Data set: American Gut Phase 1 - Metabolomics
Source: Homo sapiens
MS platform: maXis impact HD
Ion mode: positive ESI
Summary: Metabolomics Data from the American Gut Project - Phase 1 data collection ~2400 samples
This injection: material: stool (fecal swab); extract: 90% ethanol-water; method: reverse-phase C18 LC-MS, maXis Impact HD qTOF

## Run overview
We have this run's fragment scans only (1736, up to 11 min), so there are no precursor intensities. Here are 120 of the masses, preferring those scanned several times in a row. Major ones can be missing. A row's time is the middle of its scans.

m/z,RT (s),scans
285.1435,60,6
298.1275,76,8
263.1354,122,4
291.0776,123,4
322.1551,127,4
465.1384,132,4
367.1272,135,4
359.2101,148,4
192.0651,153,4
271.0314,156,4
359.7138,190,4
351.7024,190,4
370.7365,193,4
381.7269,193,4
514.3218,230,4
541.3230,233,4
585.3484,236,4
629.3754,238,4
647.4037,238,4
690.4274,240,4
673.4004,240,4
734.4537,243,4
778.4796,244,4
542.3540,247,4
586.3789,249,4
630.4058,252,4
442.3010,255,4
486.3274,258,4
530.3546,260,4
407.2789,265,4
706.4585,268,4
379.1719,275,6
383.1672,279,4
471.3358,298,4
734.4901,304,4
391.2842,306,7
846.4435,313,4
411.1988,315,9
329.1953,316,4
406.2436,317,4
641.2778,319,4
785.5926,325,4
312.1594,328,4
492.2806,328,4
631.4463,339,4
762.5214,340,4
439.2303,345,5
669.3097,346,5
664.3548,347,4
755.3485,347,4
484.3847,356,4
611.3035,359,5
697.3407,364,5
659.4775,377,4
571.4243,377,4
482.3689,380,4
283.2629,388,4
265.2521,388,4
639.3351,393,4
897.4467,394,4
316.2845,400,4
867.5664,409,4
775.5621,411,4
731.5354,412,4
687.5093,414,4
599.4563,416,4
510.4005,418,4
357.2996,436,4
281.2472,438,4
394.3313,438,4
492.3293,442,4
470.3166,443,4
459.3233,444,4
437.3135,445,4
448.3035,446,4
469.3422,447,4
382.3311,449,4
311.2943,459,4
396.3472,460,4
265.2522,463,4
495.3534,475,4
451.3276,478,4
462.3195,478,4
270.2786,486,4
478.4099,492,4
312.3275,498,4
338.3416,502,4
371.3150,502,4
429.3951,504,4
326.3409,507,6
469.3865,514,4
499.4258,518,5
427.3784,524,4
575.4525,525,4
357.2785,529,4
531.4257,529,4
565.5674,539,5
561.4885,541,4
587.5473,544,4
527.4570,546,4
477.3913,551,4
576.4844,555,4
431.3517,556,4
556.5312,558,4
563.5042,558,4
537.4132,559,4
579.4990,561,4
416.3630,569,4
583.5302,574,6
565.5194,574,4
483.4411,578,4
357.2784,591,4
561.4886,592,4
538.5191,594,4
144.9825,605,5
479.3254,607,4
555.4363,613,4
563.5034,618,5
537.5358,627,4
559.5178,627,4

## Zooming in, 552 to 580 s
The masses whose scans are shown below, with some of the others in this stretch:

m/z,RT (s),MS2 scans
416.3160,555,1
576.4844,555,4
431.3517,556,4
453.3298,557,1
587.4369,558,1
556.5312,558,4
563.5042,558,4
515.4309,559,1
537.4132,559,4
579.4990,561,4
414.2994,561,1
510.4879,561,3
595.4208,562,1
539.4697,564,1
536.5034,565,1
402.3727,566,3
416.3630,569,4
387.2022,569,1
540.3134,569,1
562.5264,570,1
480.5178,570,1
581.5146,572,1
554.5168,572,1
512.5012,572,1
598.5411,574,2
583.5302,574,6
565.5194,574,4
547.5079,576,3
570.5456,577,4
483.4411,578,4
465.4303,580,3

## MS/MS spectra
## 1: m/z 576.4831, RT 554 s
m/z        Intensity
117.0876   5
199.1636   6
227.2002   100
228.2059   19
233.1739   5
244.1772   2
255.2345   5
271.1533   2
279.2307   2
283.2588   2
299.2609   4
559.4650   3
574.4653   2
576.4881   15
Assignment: Tentative composition C32H66NO7+. This ion alone may not settle the call. Estimated probability 0.77.
Peaks:
  576.4881 = C32H66NO7+ (precursor)
  233.1739 = C12H25O4+
  227.2002 = C14H27O2+

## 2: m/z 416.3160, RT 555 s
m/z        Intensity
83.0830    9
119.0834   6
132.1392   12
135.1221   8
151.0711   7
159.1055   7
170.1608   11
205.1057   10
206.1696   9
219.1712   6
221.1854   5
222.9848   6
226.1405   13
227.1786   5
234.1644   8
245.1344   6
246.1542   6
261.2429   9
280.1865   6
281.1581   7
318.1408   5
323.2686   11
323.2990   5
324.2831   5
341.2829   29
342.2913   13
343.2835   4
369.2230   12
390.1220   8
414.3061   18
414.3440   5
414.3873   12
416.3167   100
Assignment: Composition C26H42NO3+; not identified further.

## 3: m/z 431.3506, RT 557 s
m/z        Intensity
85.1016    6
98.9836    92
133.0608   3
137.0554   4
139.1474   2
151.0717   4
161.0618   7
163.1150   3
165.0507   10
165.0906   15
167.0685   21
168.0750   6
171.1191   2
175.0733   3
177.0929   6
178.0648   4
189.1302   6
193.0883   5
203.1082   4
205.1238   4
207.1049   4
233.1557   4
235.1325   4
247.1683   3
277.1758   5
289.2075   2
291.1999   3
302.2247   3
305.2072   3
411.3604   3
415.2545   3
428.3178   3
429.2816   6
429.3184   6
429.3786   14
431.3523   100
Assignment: Tentative composition C28H47O3+. A better scan would help confirm this. Much of the strong signal is not assigned to this ion.

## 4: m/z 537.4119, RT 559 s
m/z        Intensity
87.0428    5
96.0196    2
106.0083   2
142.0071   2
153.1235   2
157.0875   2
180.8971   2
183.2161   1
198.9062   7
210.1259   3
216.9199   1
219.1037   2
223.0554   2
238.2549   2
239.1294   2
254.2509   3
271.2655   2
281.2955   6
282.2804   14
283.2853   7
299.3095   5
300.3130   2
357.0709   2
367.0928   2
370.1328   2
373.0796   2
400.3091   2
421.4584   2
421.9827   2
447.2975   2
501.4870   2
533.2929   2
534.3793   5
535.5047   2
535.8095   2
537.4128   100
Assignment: Tentative composition C30H58NaO6+. This ion alone may not settle the call.

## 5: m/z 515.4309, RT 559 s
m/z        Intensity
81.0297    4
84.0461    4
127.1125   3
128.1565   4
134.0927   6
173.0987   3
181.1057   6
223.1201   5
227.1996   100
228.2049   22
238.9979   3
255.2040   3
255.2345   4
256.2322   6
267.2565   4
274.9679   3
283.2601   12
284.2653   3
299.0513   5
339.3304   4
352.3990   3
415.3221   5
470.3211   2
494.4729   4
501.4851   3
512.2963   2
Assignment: Tentative composition C30H59O6+. A better scan would help confirm this. Estimated probability 0.89.
Peaks:
  227.1996 = C14H27O2+
Chance of each structure for C30H58O6 [M+H]+:
  2-[2-(2-dodecanoyloxyethoxy)ethoxy]ethyl dodecanoate, CCCCCCCCCCCC(=O)OCCOCCOCCOC(=O)CCCCCCCCCCC, p=0.11
  something else, p=0.89

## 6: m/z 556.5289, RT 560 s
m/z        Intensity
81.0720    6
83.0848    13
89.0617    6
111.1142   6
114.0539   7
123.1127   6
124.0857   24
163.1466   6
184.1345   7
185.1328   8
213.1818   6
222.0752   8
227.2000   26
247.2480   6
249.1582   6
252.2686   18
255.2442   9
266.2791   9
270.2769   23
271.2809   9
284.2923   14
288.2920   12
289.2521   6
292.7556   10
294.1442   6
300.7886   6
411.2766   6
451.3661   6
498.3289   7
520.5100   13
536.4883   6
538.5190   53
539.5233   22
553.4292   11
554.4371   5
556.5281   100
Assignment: Tentatively the lipid Cer 34:0;O3 (C34H69NO4, [M+H]+).

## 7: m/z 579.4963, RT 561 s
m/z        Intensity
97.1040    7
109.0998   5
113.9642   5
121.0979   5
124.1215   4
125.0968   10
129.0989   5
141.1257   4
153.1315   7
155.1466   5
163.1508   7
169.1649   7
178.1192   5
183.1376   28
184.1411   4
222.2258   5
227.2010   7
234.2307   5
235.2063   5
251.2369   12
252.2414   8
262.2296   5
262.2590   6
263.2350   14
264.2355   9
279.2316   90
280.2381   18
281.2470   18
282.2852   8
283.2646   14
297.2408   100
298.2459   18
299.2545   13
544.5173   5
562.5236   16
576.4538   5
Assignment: Tentative composition C36H67O5+. Estimated probability 0.59.
Peaks:
  297.2408 = C18H33O3+
  281.2470 = C18H33O2+
  279.2316 = C18H31O2+
  251.2369 = C17H31O+
  227.2010 = C14H27O2+
  183.1376 = C11H19O2+
  125.0968 = C8H13O+

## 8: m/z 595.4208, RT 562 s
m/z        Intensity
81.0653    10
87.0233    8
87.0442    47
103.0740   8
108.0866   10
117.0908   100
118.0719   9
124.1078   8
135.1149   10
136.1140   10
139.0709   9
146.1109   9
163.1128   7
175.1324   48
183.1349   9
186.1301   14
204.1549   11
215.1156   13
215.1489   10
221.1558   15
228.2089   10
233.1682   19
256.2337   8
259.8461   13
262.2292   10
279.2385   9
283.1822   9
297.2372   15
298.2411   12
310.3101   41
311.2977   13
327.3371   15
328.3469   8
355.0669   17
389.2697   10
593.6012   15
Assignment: Fragments with one fitting formula: 117.0908 C6H13O2+, 87.0442 C4H7O2+. Formula: undetermined. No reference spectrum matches.

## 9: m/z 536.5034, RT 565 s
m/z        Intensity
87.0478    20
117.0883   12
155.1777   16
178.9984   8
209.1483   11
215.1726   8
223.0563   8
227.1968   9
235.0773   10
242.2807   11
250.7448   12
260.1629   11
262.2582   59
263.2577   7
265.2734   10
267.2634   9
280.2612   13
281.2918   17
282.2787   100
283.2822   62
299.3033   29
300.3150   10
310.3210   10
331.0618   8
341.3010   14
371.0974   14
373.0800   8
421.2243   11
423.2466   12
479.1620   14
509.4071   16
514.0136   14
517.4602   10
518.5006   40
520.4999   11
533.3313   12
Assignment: Tentatively the lipid Cer 34:2;O2 (C34H65NO3, [M+H]+). Much of the strong signal is not assigned to this ion.

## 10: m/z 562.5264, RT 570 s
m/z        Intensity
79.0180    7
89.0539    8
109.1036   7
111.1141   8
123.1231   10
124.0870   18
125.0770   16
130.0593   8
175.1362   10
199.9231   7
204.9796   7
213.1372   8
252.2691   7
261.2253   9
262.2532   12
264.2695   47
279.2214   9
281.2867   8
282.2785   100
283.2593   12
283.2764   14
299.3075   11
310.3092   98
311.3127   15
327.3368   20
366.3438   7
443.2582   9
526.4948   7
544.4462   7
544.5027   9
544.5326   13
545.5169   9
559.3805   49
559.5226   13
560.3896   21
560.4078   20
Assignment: Fragments with one fitting formula: 79.0180 C5H3O+. Formula: undetermined. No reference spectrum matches.

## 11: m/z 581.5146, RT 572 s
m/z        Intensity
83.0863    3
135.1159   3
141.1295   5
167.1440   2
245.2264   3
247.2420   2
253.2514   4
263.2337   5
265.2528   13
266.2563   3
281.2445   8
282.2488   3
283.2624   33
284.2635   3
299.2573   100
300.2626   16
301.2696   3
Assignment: Tentative composition C36H69O5+. Estimated probability 0.54.
Peaks:
  299.2573 = C18H35O3+
  283.2624 = C18H35O2+
  265.2528 = C18H33O+

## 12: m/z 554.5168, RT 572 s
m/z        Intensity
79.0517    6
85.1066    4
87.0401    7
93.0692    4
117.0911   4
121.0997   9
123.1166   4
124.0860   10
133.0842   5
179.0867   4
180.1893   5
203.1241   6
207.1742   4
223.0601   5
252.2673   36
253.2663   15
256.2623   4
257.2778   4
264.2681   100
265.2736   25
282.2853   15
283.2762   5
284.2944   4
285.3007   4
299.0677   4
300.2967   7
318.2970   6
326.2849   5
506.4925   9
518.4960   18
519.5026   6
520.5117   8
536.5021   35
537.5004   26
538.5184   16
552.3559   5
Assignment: Precursor loses 2 H2O to 518.4960. Fragments with one fitting formula: 124.0860 C6H10N3+. Formula: undetermined. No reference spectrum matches.

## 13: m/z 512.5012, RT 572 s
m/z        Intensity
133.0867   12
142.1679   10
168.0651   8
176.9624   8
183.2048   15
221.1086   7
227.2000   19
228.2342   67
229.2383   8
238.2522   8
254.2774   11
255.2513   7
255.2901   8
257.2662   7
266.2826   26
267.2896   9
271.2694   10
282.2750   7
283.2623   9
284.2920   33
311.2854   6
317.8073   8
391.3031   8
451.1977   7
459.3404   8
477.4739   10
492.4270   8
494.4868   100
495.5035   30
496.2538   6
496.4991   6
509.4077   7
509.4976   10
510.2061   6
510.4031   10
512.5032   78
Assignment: Composition C32H66NO3+; not identified further. A better scan would help confirm this.

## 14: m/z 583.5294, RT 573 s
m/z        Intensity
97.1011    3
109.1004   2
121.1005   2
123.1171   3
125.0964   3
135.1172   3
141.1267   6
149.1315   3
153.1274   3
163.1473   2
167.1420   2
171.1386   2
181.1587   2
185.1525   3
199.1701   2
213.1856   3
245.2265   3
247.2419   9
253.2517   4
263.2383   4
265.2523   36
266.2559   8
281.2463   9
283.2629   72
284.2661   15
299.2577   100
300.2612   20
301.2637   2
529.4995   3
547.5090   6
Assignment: Likely formula C36H70O5 ([M+H]+, ion C36H71O5+). Estimated probability 0.99.
Peaks:
  547.5090 = C36H67O3+
  299.2577 = C18H35O3+
  283.2629 = C18H35O2+
  281.2463 = C18H33O2+
  265.2523 = C18H33O+
  253.2517 = C17H33O+
  247.2419 = C18H31+
  141.1267 = C9H17O+
Chance of each structure for C36H70O5 [M+H]+:
  12-(12-hydroxyoctadecanoyloxy)octadecanoic acid, CCCCCCC(O)CCCCCCCCCCC(=O)OC(CCCCCC)CCCCCCCCCCC(=O)O, p=0.07
  12-(7-hydroxyoctadecanoyloxy)octadecanoic acid, CCCCCCCCCCCC(O)CCCCCC(=O)OC(CCCCCC)CCCCCCCCCCC(=O)O, p=0.05
  18-(18-hydroxyoctadecanoyloxy)octadecanoic acid, O=C(O)CCCCCCCCCCCCCCCCCOC(=O)CCCCCCCCCCCCCCCCCO, p=0.03
  something else, p=0.85

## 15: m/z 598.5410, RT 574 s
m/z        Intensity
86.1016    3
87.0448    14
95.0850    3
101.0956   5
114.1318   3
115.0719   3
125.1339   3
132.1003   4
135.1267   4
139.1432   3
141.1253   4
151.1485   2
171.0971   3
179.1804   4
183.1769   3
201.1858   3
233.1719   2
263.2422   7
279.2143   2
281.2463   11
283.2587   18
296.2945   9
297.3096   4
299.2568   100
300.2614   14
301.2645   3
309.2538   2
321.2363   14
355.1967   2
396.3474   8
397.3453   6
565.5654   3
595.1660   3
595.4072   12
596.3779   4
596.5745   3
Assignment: Likely formula C36H68O5 ([M+NH4]+, ion C36H72NO5+). Estimated probability 0.83. Likely class: Glycerolipids.
Peaks:
  396.3474 = C24H46NO3+
  299.2568 = C18H35O3+
  296.2945 = C19H38NO+
  281.2463 = C18H33O2+
  101.0956 = C6H13O+
  87.0448 = C4H7O2+

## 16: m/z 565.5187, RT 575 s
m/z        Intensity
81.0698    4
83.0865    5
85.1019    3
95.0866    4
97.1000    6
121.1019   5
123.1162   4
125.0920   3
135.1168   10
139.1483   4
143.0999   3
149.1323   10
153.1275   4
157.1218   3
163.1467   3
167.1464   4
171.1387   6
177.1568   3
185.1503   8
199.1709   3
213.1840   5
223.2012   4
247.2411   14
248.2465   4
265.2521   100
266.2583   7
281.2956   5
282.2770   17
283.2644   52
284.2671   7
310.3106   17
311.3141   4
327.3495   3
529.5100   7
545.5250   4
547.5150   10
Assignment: Composition C36H69O4+; not identified further. A better scan would help confirm this. Estimated probability 0.96.
Peaks:
  265.2521 = C18H33O+
  247.2411 = C18H31+
  213.1840 = C13H25O2+
  149.1323 = C11H17+
  139.1483 = C10H19+
  135.1168 = C10H15+
  123.1162 = C9H15+
  121.1019 = C9H13+
  97.1000 = C7H13+
  81.0698 = C6H9+

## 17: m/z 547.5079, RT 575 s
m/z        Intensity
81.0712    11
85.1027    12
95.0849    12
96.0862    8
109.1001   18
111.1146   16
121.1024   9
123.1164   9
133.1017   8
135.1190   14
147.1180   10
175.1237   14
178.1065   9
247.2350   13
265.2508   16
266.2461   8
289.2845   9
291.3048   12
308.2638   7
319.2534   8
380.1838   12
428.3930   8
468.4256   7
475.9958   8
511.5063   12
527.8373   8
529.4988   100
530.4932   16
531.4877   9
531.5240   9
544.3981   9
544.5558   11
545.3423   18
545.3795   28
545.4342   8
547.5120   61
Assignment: Comes out with scan 14, and the two masses fit one molecule, C36H70O5, as [M+H]+ there and [M+H-2H2O]+ here. Going by this scan only: Formula candidates: C36H67O3+, score 0.69. If C36H67O3+: assigned product ions: 529.4988 C36H65O2+, 291.3048 C21H39+, 133.1017 C10H13+, 123.1164 C9H15+, 109.1001 C8H13+, 95.0849 C7H11+. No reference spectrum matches.

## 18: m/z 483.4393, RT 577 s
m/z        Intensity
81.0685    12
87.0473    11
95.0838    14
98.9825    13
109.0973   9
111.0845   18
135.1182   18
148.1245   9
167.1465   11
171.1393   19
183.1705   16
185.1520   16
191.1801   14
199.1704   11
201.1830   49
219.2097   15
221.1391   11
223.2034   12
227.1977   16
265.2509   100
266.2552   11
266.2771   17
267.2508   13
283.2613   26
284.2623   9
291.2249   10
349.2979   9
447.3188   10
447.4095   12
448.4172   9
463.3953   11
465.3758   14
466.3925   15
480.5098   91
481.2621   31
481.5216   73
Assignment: Tentative composition C30H59O4+. Much of the strong signal is not assigned to this ion.

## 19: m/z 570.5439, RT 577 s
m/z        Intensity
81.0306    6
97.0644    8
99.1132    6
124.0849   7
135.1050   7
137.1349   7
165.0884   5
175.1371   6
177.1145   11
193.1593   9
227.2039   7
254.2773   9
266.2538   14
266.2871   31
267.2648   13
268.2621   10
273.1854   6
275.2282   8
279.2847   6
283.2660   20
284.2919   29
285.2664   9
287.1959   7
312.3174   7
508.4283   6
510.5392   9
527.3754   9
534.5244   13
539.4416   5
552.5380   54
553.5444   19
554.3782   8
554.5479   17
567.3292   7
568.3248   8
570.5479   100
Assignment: Tentative composition C35H72NO4+.

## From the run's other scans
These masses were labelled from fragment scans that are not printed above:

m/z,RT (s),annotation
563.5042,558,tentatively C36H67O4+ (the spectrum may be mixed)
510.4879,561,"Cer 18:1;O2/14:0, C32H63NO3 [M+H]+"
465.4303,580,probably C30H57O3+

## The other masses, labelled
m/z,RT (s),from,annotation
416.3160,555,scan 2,probably C26H42NO3+
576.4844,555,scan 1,tentatively C32H66NO7+
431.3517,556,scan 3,tentatively C28H47O3+ (the spectrum may be mixed)
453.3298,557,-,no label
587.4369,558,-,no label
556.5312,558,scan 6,"tentatively Cer 34:0;O3, C34H69NO4 [M+H]+"
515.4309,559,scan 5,tentatively C30H59O6+
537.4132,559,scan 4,tentatively C30H58NaO6+
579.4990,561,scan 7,tentatively C36H67O5+
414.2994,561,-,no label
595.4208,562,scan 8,no label
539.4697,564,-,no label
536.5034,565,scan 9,"tentatively Cer 34:2;O2, C34H65NO3 [M+H]+ (the spectrum may be mixed)"
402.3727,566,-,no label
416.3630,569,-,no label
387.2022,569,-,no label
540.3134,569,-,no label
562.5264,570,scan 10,no label
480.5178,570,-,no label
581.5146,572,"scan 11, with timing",probably [M+H]+ of the molecule that gives 598.5411 (C36H68O5)
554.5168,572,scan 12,no label
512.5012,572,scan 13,probably C32H66NO3+
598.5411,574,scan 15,probably C36H68O5 [M+NH4]+
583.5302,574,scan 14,probably C36H70O5 [M+H]+
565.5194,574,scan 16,probably C36H69O4+
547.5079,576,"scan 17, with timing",probably [M+H-2H2O]+ of the molecule that gives 583.5302 (C36H70O5)
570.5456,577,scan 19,tentatively C35H72NO4+
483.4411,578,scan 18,tentatively C30H59O4+ (the spectrum may be mixed)

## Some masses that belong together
- At 574 s, 2 masses probably come from one molecule, C36H68O5: 598.5411 [M+NH4]+ and 581.5146 [M+H]+.
- At 574 s, 2 masses probably come from one molecule, C36H70O5: 583.5302 [M+H]+ and 547.5079 [M+H-2H2O]+.